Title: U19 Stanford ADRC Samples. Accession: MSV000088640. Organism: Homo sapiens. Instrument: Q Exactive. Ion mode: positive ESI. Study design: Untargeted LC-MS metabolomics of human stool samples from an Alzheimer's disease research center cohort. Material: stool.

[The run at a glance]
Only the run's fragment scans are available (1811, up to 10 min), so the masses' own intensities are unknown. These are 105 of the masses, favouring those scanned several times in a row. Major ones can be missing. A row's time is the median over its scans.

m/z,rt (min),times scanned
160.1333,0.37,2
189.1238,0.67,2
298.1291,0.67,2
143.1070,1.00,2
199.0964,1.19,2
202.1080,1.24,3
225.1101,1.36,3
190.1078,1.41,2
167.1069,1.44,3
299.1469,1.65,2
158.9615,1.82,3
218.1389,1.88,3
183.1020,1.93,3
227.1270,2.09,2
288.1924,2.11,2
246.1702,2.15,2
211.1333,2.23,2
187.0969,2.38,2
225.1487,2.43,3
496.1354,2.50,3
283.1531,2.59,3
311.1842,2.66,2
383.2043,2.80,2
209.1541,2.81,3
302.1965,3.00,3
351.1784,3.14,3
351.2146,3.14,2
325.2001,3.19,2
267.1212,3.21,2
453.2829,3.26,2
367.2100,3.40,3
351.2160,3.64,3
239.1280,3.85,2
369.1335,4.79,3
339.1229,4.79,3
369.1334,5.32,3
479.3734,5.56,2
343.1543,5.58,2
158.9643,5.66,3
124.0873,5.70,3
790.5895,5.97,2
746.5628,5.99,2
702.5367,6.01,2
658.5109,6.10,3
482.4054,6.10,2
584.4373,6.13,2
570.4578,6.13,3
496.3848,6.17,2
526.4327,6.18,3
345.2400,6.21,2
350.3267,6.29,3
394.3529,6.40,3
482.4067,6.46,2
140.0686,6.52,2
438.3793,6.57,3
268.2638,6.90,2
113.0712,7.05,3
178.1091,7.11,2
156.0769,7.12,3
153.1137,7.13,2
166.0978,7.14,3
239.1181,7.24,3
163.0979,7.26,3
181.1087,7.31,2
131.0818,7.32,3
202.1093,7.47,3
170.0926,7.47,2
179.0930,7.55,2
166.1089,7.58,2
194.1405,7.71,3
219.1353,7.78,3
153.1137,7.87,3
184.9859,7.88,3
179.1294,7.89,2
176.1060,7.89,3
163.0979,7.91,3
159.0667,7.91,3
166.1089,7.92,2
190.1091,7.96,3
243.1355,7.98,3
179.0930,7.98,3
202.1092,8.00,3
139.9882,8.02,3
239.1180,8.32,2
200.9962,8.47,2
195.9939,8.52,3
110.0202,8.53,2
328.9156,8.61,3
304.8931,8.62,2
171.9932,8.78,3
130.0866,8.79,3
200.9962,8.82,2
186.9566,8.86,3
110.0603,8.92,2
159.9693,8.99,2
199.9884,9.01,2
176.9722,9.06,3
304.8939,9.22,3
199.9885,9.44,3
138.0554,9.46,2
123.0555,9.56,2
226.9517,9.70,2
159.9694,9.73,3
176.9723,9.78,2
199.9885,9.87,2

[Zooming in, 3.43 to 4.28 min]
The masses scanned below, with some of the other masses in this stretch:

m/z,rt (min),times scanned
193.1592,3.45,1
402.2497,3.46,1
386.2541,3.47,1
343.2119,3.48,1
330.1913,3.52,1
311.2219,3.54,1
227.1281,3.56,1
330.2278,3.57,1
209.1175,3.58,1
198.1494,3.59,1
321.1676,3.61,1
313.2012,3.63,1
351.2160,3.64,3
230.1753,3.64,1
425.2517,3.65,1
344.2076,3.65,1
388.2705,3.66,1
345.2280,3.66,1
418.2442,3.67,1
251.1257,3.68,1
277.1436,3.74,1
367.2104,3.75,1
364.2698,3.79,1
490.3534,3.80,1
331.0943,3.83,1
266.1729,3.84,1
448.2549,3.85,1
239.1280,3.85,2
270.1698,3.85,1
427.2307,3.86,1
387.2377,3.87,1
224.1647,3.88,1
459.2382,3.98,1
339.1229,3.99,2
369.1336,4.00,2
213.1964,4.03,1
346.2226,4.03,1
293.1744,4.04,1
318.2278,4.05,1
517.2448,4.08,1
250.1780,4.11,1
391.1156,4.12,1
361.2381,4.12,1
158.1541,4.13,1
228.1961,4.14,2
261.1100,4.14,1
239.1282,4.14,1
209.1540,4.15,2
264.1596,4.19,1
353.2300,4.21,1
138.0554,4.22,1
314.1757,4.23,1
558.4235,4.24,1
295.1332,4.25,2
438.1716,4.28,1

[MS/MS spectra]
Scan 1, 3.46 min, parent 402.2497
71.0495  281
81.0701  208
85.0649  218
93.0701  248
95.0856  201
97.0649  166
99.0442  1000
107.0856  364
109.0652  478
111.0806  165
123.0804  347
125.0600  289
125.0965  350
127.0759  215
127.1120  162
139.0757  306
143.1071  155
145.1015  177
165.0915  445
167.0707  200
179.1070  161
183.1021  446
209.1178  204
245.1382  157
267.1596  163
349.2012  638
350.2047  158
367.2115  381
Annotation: Ion C20H36NO7+, likely [M+NH4]+ of C20H32O7; structure open.
Annotated peaks: 367.2115 C20H31O6+ (loss of H2O + NH3); 349.2012 C20H29O5+ (loss of 2 H2O + NH3); 267.1596 C15H23O4+; 245.1382 C12H21O5+; 209.1178 C12H17O3+; 183.1021 C10H15O3+; 179.1070 C11H15O2+; 167.0707 C9H11O3+; 165.0915 C10H13O2+; 145.1015 C11H13+; 143.1071 C8H15O2+; 139.0757 C8H11O2+; 127.1120 C8H15O+; 127.0759 C7H11O2+; 125.0965 C8H13O+; 125.0600 C7H9O2+; 123.0804 C8H11O+; 111.0806 C7H11O+; 109.0652 C7H9O+; 107.0856 C8H11+; 99.0442 C5H7O2+; 97.0649 C6H9O+; 95.0856 C7H11+; 93.0701 C7H9+; 85.0649 C5H9O+; 81.0701 C6H9+; 71.0495 C4H7O+

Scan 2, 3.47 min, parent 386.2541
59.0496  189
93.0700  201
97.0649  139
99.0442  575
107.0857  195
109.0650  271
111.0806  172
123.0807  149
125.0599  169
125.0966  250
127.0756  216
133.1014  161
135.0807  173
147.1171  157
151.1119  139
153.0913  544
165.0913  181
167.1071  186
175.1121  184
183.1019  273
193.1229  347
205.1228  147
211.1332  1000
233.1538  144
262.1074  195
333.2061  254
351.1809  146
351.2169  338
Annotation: Ion C20H36NO6+, likely [M+NH4]+ of C20H32O6; structure open.
Annotated peaks: 351.2169 C20H31O5+ (loss of H2O + NH3); 333.2061 C20H29O4+ (loss of 2 H2O + NH3); 211.1332 C12H19O3+; 205.1228 C13H17O2+; 193.1229 C12H17O2+; 183.1019 C10H15O3+; 175.1121 C12H15O+; 167.1071 C10H15O2+; 165.0913 C10H13O2+; 153.0913 C9H13O2+; 151.1119 C10H15O+; 147.1171 C11H15+; 135.0807 C9H11O+; 133.1014 C10H13+; 127.0756 C7H11O2+; 125.0966 C8H13O+; 125.0599 C7H9O2+; 123.0807 C8H11O+; 111.0806 C7H11O+; 109.0650 C7H9O+; 107.0857 C8H11+; 99.0442 C5H7O2+; 97.0649 C6H9O+; 93.0700 C7H9+; 59.0496 C3H7O+

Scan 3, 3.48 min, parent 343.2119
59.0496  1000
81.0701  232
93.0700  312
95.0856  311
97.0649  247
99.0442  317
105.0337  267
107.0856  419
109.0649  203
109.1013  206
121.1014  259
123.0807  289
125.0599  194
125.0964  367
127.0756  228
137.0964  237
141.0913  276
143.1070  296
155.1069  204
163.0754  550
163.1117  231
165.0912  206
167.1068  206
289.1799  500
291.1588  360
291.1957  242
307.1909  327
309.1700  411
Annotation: Tentative composition C18H31O6+.
Annotated peaks: 309.1700 C17H25O5+; 307.1909 C18H27O4+ (loss of 2 H2O); 291.1588 C17H23O4+; 289.1799 C18H25O3+ (loss of 3 H2O); 167.1068 C10H15O2+; 165.0912 C10H13O2+; 163.1117 C11H15O+; 163.0754 C10H11O2+; 155.1069 C9H15O2+; 143.1070 C8H15O2+; 141.0913 C8H13O2+; 137.0964 C9H13O+; 127.0756 C7H11O2+; 125.0964 C8H13O+; 125.0599 C7H9O2+; 123.0807 C8H11O+; 121.1014 C9H13+; 109.1013 C8H13+; 109.0649 C7H9O+; 107.0856 C8H11+; 105.0337 C7H5O+; 99.0442 C5H7O2+; 97.0649 C6H9O+; 95.0856 C7H11+; 93.0700 C7H9+; 81.0701 C6H9+; 59.0496 C3H7O+

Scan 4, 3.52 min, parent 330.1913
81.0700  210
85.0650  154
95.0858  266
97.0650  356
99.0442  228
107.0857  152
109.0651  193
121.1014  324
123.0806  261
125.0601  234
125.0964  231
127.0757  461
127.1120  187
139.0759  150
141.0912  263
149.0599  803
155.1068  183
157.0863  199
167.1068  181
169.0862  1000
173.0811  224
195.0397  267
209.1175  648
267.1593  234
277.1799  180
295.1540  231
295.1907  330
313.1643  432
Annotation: Ion C16H28NO6+, likely [M+NH4]+ of C16H24O6; structure open.
Annotated peaks: 313.1643 C16H25O6+ (loss of NH3); 295.1540 C16H23O5+ (loss of H2O + NH3); 267.1593 C15H23O4+ (loss of CH5NO2); 209.1175 C12H17O3+; 173.0811 C8H13O4+; 169.0862 C9H13O3+; 167.1068 C10H15O2+; 157.0863 C8H13O3+; 155.1068 C9H15O2+; 149.0599 C9H9O2+; 141.0912 C8H13O2+; 139.0759 C8H11O2+; 127.1120 C8H15O+; 127.0757 C7H11O2+; 125.0964 C8H13O+; 125.0601 C7H9O2+; 123.0806 C8H11O+; 121.1014 C9H13+; 109.0651 C7H9O+; 107.0857 C8H11+; 99.0442 C5H7O2+; 97.0650 C6H9O+; 95.0858 C7H11+; 85.0650 C5H9O+; 81.0700 C6H9+

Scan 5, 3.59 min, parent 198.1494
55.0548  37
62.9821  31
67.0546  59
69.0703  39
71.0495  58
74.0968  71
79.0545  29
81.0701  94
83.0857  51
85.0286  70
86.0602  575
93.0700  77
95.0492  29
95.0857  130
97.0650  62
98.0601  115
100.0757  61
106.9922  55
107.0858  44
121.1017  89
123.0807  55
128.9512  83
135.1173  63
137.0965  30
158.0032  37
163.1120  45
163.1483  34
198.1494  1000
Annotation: The ion is C11H20NO2+.
Annotated peaks: 198.1494 C11H20NO2+ precursor; 163.1120 C11H15O+ (loss of H2O + NH3); 137.0965 C9H13O+ (loss of C2H7NO); 135.1173 C10H15+ (loss of CH5NO2); 123.0807 C8H11O+ (loss of C3H9NO); 121.1017 C9H13+ (loss of C2H7NO2); 107.0858 C8H11+ (loss of C3H9NO2); 100.0757 C5H10NO+ (loss of C6H10O); 98.0601 C5H8NO+; 97.0650 C6H9O+; 95.0857 C7H11+; 95.0492 C6H7O+; 93.0700 C7H9+; 86.0602 C4H8NO+; 85.0286 C4H5O2+; 83.0857 C6H11+; 81.0701 C6H9+; 79.0545 C6H7+; 74.0968 C4H12N+; 71.0495 C4H7O+; 69.0703 C5H9+; 67.0546 C5H7+; 55.0548 C4H7+

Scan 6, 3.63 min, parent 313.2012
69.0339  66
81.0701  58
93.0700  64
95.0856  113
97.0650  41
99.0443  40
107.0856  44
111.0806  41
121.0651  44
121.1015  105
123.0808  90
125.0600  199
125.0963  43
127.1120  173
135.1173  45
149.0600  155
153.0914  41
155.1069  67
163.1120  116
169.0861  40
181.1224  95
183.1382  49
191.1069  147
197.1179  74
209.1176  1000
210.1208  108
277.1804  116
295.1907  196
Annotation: The ion is C17H29O5+.
Annotated peaks: 295.1907 C17H27O4+ (loss of H2O); 277.1804 C17H25O3+ (loss of 2 H2O); 209.1176 C12H17O3+; 197.1179 C11H17O3+; 183.1382 C11H19O2+; 181.1224 C11H17O2+; 169.0861 C9H13O3+; 163.1120 C11H15O+; 155.1069 C9H15O2+; 153.0914 C9H13O2+; 149.0600 C9H9O2+; 135.1173 C10H15+; 127.1120 C8H15O+; 125.0963 C8H13O+; 125.0600 C7H9O2+; 123.0808 C8H11O+; 121.1015 C9H13+; 121.0651 C8H9O+; 111.0806 C7H11O+; 107.0856 C8H11+; 99.0443 C5H7O2+; 97.0650 C6H9O+; 95.0856 C7H11+; 93.0700 C7H9+; 81.0701 C6H9+; 69.0339 C4H5O+

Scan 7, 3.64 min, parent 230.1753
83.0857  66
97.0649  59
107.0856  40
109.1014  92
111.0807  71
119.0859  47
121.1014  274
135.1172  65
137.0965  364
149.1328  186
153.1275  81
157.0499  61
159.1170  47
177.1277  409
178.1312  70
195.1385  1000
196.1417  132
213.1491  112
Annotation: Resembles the [M+NH4]+ spectrum of 2-((1S)-1-Hydroxypentyl)-4-methoxy-2,3-dihydropyran-6-one (CCCCC(O)C1CC(OC)=CC(=O)O1, m/z 232.1543); the precursor differs by +CH2 -O. Formula C12H20O3, [M+NH4]+. The formula is firmer than the structure.
Annotated peaks: 213.1491 C12H21O3+ (loss of NH3); 195.1385 C12H19O2+ (loss of H2O + NH3); 177.1277 C12H17O+ (loss of 2 H2O + NH3); 153.1275 C10H17O+ (loss of C2H7NO2); 149.1328 C11H17+; 137.0965 C9H13O+; 135.1172 C10H15+; 121.1014 C9H13+; 119.0859 C9H11+; 111.0807 C7H11O+; 109.1014 C8H13+; 107.0856 C8H11+; 97.0649 C6H9O+; 83.0857 C6H11+

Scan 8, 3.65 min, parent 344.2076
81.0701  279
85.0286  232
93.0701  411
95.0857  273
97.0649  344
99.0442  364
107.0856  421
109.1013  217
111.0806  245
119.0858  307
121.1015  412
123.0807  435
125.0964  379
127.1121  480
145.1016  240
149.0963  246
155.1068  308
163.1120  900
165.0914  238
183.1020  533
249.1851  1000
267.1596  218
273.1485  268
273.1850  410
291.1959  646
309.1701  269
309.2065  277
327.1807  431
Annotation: Ion C17H30NO6+, likely [M+NH4]+ of C17H26O6; structure open.
Annotated peaks: 327.1807 C17H27O6+ (loss of NH3); 309.1701 C17H25O5+ (loss of H2O + NH3); 273.1485 C17H21O3+; 267.1596 C15H23O4+ (loss of C2H7NO2); 249.1851 C16H25O2+ (loss of CH5NO4); 183.1020 C10H15O3+; 165.0914 C10H13O2+; 163.1120 C11H15O+; 155.1068 C9H15O2+; 149.0963 C10H13O+; 145.1016 C11H13+; 127.1121 C8H15O+; 125.0964 C8H13O+; 123.0807 C8H11O+; 121.1015 C9H13+; 119.0858 C9H11+; 111.0806 C7H11O+; 109.1013 C8H13+; 107.0856 C8H11+; 99.0442 C5H7O2+; 97.0649 C6H9O+; 95.0857 C7H11+; 93.0701 C7H9+; 85.0286 C4H5O2+; 81.0701 C6H9+

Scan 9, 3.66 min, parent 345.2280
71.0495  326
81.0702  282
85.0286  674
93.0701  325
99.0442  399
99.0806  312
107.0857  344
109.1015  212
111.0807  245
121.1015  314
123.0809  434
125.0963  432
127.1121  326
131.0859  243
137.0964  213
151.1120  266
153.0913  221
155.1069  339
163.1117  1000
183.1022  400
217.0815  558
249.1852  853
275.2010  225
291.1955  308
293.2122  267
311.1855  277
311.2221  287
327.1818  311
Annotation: The ion is C18H33O6+.
Annotated peaks: 311.1855 C17H27O5+; 291.1955 C18H27O3+ (loss of 3 H2O); 249.1852 C16H25O2+; 183.1022 C10H15O3+; 163.1117 C11H15O+; 155.1069 C9H15O2+; 153.0913 C9H13O2+; 151.1120 C10H15O+; 137.0964 C9H13O+; 131.0859 C10H11+; 127.1121 C8H15O+; 125.0963 C8H13O+; 123.0809 C8H11O+; 121.1015 C9H13+; 111.0807 C7H11O+; 109.1015 C8H13+; 107.0857 C8H11+; 99.0806 C6H11O+; 99.0442 C5H7O2+; 93.0701 C7H9+; 85.0286 C4H5O2+; 81.0702 C6H9+; 71.0495 C4H7O+

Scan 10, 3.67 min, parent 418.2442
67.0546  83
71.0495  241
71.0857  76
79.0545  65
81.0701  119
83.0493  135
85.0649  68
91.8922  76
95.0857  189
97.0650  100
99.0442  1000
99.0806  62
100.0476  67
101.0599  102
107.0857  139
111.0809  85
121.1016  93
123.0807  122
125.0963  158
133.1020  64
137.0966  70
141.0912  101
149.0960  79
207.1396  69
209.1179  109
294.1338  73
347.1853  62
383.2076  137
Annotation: Ion C20H36NO8+, likely [M+NH4]+ of C20H32O8; structure open.
Annotated peaks: 383.2076 C20H31O7+ (loss of H2O + NH3); 347.1853 C20H27O5+; 209.1179 C12H17O3+; 149.0960 C10H13O+; 141.0912 C8H13O2+; 137.0966 C9H13O+; 133.1020 C10H13+; 125.0963 C8H13O+; 123.0807 C8H11O+; 121.1016 C9H13+; 111.0809 C7H11O+; 107.0857 C8H11+; 101.0599 C5H9O2+; 99.0806 C6H11O+; 99.0442 C5H7O2+; 97.0650 C6H9O+; 95.0857 C7H11+; 85.0649 C5H9O+; 83.0493 C5H7O+; 81.0701 C6H9+; 79.0545 C6H7+; 71.0857 C5H11+; 71.0495 C4H7O+; 67.0546 C5H7+

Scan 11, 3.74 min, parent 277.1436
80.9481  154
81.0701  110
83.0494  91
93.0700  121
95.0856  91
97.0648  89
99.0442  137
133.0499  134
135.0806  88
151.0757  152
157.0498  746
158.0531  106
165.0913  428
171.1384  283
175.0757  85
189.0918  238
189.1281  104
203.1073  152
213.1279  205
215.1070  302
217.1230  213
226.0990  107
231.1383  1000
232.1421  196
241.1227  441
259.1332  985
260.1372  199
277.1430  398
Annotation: Ion C16H21O4+, likely [M+H]+ of C16H20O4; structure open.
Chance of each structure for C16H20O4 [M+H]+: CC1=C(C)C(=O)C(CCC2(C)CCC(=O)O2)=C(C)C1=O (0.08); CC(=CCC1=C(C)C(=O)C(C)=C(C)C1=O)CCC(=O)O (0.08); something else (0.84)
Annotated peaks: 277.1430 C16H21O4+ precursor; 259.1332 C16H19O3+ (loss of H2O); 241.1227 C16H17O2+ (loss of 2 H2O); 231.1383 C15H19O2+ (loss of CH2O2); 226.0990 C15H14O2+•; 217.1230 C14H17O2+ (loss of C2H4O2); 215.1070 C14H15O2+ (loss of C2H6O2); 213.1279 C15H17O+ (loss of CH2O2 + H2O); 203.1073 C13H15O2+ (loss of C3H6O2); 189.1281 C13H17O+ (loss of C3H4O3); 189.0918 C12H13O2+ (loss of C4H8O2); 175.0757 C11H11O2+; 165.0913 C10H13O2+; 157.0498 C7H9O4+; 151.0757 C9H11O2+; 135.0806 C9H11O+; 133.0499 C5H9O4+; 99.0442 C5H7O2+; 97.0648 C6H9O+; 95.0856 C7H11+; 93.0700 C7H9+; 83.0494 C5H7O+; 81.0701 C6H9+

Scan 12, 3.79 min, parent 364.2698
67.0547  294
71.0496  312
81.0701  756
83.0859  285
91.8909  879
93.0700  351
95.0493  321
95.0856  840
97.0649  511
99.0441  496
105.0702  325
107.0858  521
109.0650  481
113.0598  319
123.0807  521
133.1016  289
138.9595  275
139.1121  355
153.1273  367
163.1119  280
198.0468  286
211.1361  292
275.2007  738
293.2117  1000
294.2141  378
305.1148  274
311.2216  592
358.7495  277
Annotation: Tentative composition C18H38NO6+.
Chance of each structure for C18H34O6 [M+NH4]+: Phloionic acid, O=C(O)CCCCCCCC(O)C(O)CCCCCCCC(=O)O (0.38); something else (0.62)
Annotated peaks: 311.2216 C18H31O4+ (loss of 2 H2O + NH3); 293.2117 C18H29O3+; 275.2007 C18H27O2+; 163.1119 C11H15O+; 153.1273 C10H17O+; 139.1121 C9H15O+; 133.1016 C10H13+; 123.0807 C8H11O+; 113.0598 C6H9O2+; 109.0650 C7H9O+; 107.0858 C8H11+; 105.0702 C8H9+; 99.0441 C5H7O2+; 97.0649 C6H9O+; 95.0856 C7H11+; 95.0493 C6H7O+; 93.0700 C7H9+; 83.0859 C6H11+; 81.0701 C6H9+; 71.0496 C4H7O+; 67.0547 C5H7+

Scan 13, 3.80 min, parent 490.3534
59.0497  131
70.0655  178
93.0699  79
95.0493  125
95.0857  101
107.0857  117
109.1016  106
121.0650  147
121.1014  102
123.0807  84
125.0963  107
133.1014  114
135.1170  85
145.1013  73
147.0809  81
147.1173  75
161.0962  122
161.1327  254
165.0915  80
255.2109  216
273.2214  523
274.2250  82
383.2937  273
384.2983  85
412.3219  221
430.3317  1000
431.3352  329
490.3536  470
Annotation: Ion C29H48NO5+, likely [M+H]+ of C29H47NO5; structure open. Class: Steroids and steroid derivatives.
Chance of each structure for C29H47NO5 [M+H]+: CC(=O)OC1CC(CO)CNC12OC1CC3C4CCC5CC(O)CCC5(C)C4CCC3(C)C1C2C (in silico) (0.10); something else (0.90)
Annotated peaks: 490.3536 C29H48NO5+ precursor; 430.3317 C27H44NO3+ (loss of C2H4O2); 412.3219 C27H42NO2+ (loss of C2H6O3); 273.2214 C19H29O+; 255.2109 C19H27+; 165.0915 C10H13O2+; 161.1327 C12H17+; 161.0962 C11H13O+; 147.1173 C11H15+; 147.0809 C10H11O+; 145.1013 C11H13+; 135.1170 C10H15+; 133.1014 C10H13+; 125.0963 C8H13O+; 123.0807 C8H11O+; 121.1014 C9H13+; 121.0650 C8H9O+; 109.1016 C8H13+; 107.0857 C8H11+; 95.0857 C7H11+; 95.0493 C6H7O+; 93.0699 C7H9+; 70.0655 C4H8N+; 59.0497 C3H7O+

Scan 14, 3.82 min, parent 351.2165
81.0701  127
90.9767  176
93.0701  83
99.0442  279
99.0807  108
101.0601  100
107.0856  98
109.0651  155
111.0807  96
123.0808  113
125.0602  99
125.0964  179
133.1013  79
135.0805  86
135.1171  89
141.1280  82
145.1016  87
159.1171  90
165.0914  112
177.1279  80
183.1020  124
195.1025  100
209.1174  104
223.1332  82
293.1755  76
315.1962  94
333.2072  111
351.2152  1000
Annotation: The ion is C20H31O5+.
Annotated peaks: 351.2152 C20H31O5+ precursor; 333.2072 C20H29O4+ (loss of H2O); 315.1962 C20H27O3+ (loss of 2 H2O); 293.1755 C17H25O4+ (loss of C3H6O); 223.1332 C13H19O3+; 209.1174 C12H17O3+; 195.1025 C11H15O3+; 183.1020 C10H15O3+; 177.1279 C12H17O+; 165.0914 C10H13O2+; 159.1171 C12H15+; 145.1016 C11H13+; 141.1280 C9H17O+; 135.1171 C10H15+; 135.0805 C9H11O+; 133.1013 C10H13+; 125.0964 C8H13O+; 125.0602 C7H9O2+; 123.0808 C8H11O+; 111.0807 C7H11O+; 109.0651 C7H9O+; 107.0856 C8H11+; 101.0601 C5H9O2+; 99.0807 C6H11O+; 99.0442 C5H7O2+; 93.0701 C7H9+; 81.0701 C6H9+

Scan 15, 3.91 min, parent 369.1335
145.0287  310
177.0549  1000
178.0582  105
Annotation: [M+H]+ of C21H20O6, probably curcumin, COc1cc(C=CC(=O)CC(=O)C=Cc2ccc(O)c(OC)c2)ccc1O. Class: Diarylheptanoids.
Chance of each structure for C21H20O6 [M+H]+: curcumin, COc1cc(C=CC(=O)CC(=O)C=Cc2ccc(O)c(OC)c2)ccc1O (0.86); COc1ccc(C=CC(=O)CC(=O)C=Cc2cccc(O)c2OC)cc1O (0.03); something else (0.11)
Annotated peaks: 177.0549 C10H9O3+ feruloyl acylium; 145.0287 C9H5O2+

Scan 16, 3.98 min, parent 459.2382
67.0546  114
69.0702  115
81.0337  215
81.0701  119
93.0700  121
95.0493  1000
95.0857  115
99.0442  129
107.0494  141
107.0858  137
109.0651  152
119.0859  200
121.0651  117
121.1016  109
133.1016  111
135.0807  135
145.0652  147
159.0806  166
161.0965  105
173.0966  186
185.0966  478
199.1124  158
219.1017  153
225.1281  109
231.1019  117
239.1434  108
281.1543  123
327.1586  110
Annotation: Ion C26H35O7+, likely [M+H]+ of C26H34O7; structure open.
Annotated peaks: 281.1543 C19H21O2+; 239.1434 C17H19O+; 231.1019 C14H15O3+; 225.1281 C16H17O+; 219.1017 C13H15O3+; 199.1124 C14H15O+; 185.0966 C13H13O+; 173.0966 C12H13O+; 161.0965 C11H13O+; 159.0806 C11H11O+; 145.0652 C10H9O+; 135.0807 C9H11O+; 133.1016 C10H13+; 121.1016 C9H13+; 121.0651 C8H9O+; 119.0859 C9H11+; 109.0651 C7H9O+; 107.0858 C8H11+; 107.0494 C7H7O+; 99.0442 C5H7O2+; 95.0857 C7H11+; 95.0493 C6H7O+; 93.0700 C7H9+; 81.0701 C6H9+; 81.0337 C5H5O+; 69.0702 C5H9+; 67.0546 C5H7+

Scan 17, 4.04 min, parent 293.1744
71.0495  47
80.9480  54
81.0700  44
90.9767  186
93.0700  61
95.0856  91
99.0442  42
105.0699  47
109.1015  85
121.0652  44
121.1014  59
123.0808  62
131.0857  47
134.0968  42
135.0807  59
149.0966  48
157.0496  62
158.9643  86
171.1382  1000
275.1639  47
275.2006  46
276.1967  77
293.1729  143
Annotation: Tentative composition C17H25O4+. May be an in-source fragment.
Annotated peaks: 293.1729 C17H25O4+ precursor; 275.1639 C17H23O3+ (loss of H2O); 171.1382 C10H19O2+; 157.0496 C7H9O4+; 149.0966 C10H13O+; 135.0807 C9H11O+; 131.0857 C10H11+; 123.0808 C8H11O+; 121.1014 C9H13+; 121.0652 C8H9O+; 109.1015 C8H13+; 105.0699 C8H9+; 99.0442 C5H7O2+; 95.0856 C7H11+; 93.0700 C7H9+; 81.0700 C6H9+; 71.0495 C4H7O+

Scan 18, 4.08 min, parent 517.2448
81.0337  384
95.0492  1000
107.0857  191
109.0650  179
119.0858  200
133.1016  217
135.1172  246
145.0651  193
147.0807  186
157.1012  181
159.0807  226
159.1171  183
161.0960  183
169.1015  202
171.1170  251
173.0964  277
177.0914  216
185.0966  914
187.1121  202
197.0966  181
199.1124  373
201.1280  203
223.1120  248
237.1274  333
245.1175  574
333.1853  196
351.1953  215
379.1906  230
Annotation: Ion C28H37O9+, likely [M+H]+ of C28H36O9; structure open.
Annotated peaks: 379.1906 C24H27O4+; 351.1953 C23H27O3+; 333.1853 C23H25O2+; 245.1175 C15H17O3+; 237.1274 C17H17O+; 223.1120 C16H15O+; 201.1280 C14H17O+; 199.1124 C14H15O+; 197.0966 C14H13O+; 187.1121 C13H15O+; 185.0966 C13H13O+; 177.0914 C11H13O2+; 173.0964 C12H13O+; 171.1170 C13H15+; 169.1015 C13H13+; 161.0960 C11H13O+; 159.1171 C12H15+; 159.0807 C11H11O+; 157.1012 C12H13+; 147.0807 C10H11O+; 145.0651 C10H9O+; 135.1172 C10H15+; 133.1016 C10H13+; 119.0858 C9H11+; 109.0650 C7H9O+; 107.0857 C8H11+; 95.0492 C6H7O+; 81.0337 C5H5O+

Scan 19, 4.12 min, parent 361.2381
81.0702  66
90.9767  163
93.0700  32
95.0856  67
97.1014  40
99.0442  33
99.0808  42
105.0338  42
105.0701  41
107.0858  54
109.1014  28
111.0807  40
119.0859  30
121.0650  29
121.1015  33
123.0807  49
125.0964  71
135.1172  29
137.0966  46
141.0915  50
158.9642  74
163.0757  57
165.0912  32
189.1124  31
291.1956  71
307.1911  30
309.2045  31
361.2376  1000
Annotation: Tentative composition C22H33O4+.
Annotated peaks: 361.2376 C22H33O4+ precursor; 307.1911 C18H27O4+ (loss of C4H6); 291.1956 C18H27O3+ (loss of C4H6O); 189.1124 C9H17O4+; 165.0912 C10H13O2+; 163.0757 C10H11O2+; 141.0915 C8H13O2+; 137.0966 C9H13O+; 135.1172 C10H15+; 125.0964 C8H13O+; 123.0807 C8H11O+; 121.1015 C9H13+; 121.0650 C8H9O+; 119.0859 C9H11+; 111.0807 C7H11O+; 109.1014 C8H13+; 107.0858 C8H11+; 105.0701 C8H9+; 105.0338 C7H5O+; 99.0808 C6H11O+; 99.0442 C5H7O2+; 97.1014 C7H13+; 95.0856 C7H11+; 93.0700 C7H9+; 81.0702 C6H9+

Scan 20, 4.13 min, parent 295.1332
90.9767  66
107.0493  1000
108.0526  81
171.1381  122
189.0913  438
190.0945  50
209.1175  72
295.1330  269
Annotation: Ion C19H19O3+, likely [M+H]+ of C19H18O3; structure open.
Chance of each structure: 1,7-bis(4-hydroxyphenyl)hepta-4E-6E-dien-3-one, O=C(C=CC=Cc1ccc(O)cc1)CCc1ccc(O)cc1 as [M+H]+ (0.46); Tetrahydrobisdemethoxydiferuloylmethane, O=C(CCc1ccc(O)cc1)CC(=O)CCc1ccc(O)cc1 as [M+H-H2O]+ (0.07); 7-(4-hydroxyphenyl)-1-phenylhept-1-ene-3,5-dione, O=C(C=Cc1ccccc1)CC(=O)CCc1ccc(O)cc1 as [M+H]+ (0.03); something else (0.44)
Annotated peaks: 295.1330 C19H19O3+ precursor; 189.0913 C12H13O2+; 107.0493 C7H7O+

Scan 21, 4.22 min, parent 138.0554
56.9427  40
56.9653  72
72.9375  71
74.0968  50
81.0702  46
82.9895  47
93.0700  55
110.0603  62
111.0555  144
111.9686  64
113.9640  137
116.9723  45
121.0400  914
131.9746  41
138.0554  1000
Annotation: Tentative composition C7H8NO2+. May be an in-source fragment. Much of the strong signal is not assigned to this ion.

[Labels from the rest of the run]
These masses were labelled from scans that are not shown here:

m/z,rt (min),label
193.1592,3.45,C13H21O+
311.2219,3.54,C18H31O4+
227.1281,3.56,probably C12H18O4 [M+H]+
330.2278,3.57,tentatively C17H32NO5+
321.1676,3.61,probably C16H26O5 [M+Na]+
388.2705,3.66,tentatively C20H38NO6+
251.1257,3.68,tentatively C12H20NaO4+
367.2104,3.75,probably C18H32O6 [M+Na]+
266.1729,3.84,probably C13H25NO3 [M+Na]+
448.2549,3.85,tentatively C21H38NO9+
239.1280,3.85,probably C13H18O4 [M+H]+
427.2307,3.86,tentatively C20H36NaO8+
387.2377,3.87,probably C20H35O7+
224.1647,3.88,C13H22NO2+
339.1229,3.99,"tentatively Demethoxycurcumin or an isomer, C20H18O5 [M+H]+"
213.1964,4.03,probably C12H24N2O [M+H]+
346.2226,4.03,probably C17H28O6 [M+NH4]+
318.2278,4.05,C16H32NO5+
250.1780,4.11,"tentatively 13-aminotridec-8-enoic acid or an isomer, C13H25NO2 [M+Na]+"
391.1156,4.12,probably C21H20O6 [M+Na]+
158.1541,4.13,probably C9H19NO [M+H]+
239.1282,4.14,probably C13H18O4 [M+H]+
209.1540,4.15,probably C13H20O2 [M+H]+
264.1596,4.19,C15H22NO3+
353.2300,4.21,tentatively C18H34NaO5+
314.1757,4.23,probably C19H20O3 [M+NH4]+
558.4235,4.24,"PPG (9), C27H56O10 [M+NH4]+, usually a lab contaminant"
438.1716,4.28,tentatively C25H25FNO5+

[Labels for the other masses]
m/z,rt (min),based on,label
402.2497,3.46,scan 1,probably C20H32O7 [M+NH4]+
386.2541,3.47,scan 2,probably C20H32O6 [M+NH4]+
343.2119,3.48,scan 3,tentatively C18H31O6+
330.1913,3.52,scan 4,probably C16H24O6 [M+NH4]+
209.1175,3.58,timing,probably [M+H-H2O]+ of the molecule that gives 227.1281 (C12H18O4)
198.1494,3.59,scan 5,C11H20NO2+
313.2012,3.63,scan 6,C17H29O5+
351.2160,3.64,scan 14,C20H31O5+
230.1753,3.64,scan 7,probably C12H20O3 [M+NH4]+
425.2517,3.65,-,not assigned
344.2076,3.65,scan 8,probably C17H26O6 [M+NH4]+
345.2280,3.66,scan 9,C18H33O6+
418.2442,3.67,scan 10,probably C20H32O8 [M+NH4]+
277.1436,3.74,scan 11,probably C16H20O4 [M+H]+
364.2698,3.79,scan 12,tentatively C18H38NO6+
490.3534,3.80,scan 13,probably C29H47NO5 [M+H]+
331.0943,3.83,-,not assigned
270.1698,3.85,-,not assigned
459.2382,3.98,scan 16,probably C26H34O7 [M+H]+
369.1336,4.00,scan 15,"likely curcumin, C21H20O6 [M+H]+"
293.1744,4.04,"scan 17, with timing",probably [M+H-2H2O]+ of the molecule that gives 346.2226 (C17H28O6)
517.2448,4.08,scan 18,probably C28H36O9 [M+H]+
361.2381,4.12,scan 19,tentatively C22H33O4+
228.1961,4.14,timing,probably [M+H]+ of the molecule that gives 250.1780 (tentatively 13-aminotridec-8-enoic acid or an isomer)
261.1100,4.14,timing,probably [M+Na]+ of the molecule that gives 239.1282 (C13H18O4)
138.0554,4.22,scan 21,tentatively C7H8NO2+ (the spectrum may be mixed)
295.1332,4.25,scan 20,probably C19H18O3 [M+H]+

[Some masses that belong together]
- At 3.56 min, 2 masses probably come from one molecule, C12H18O4: 227.1281 [M+H]+ and 209.1175 [M+H-H2O]+.
- At 4.03 min, 2 masses probably come from one molecule, C17H28O6: 346.2226 [M+NH4]+ and 293.1744 [M+H-2H2O]+.
- At 4.11 min, 2 masses probably come from one molecule, tentatively 13-aminotridec-8-enoic acid or an isomer (C13H25NO2): 250.1780 [M+Na]+ and 228.1961 [M+H]+.
- At 4.14 min, 2 masses probably come from one molecule, C13H18O4: 239.1282 [M+H]+ and 261.1100 [M+Na]+.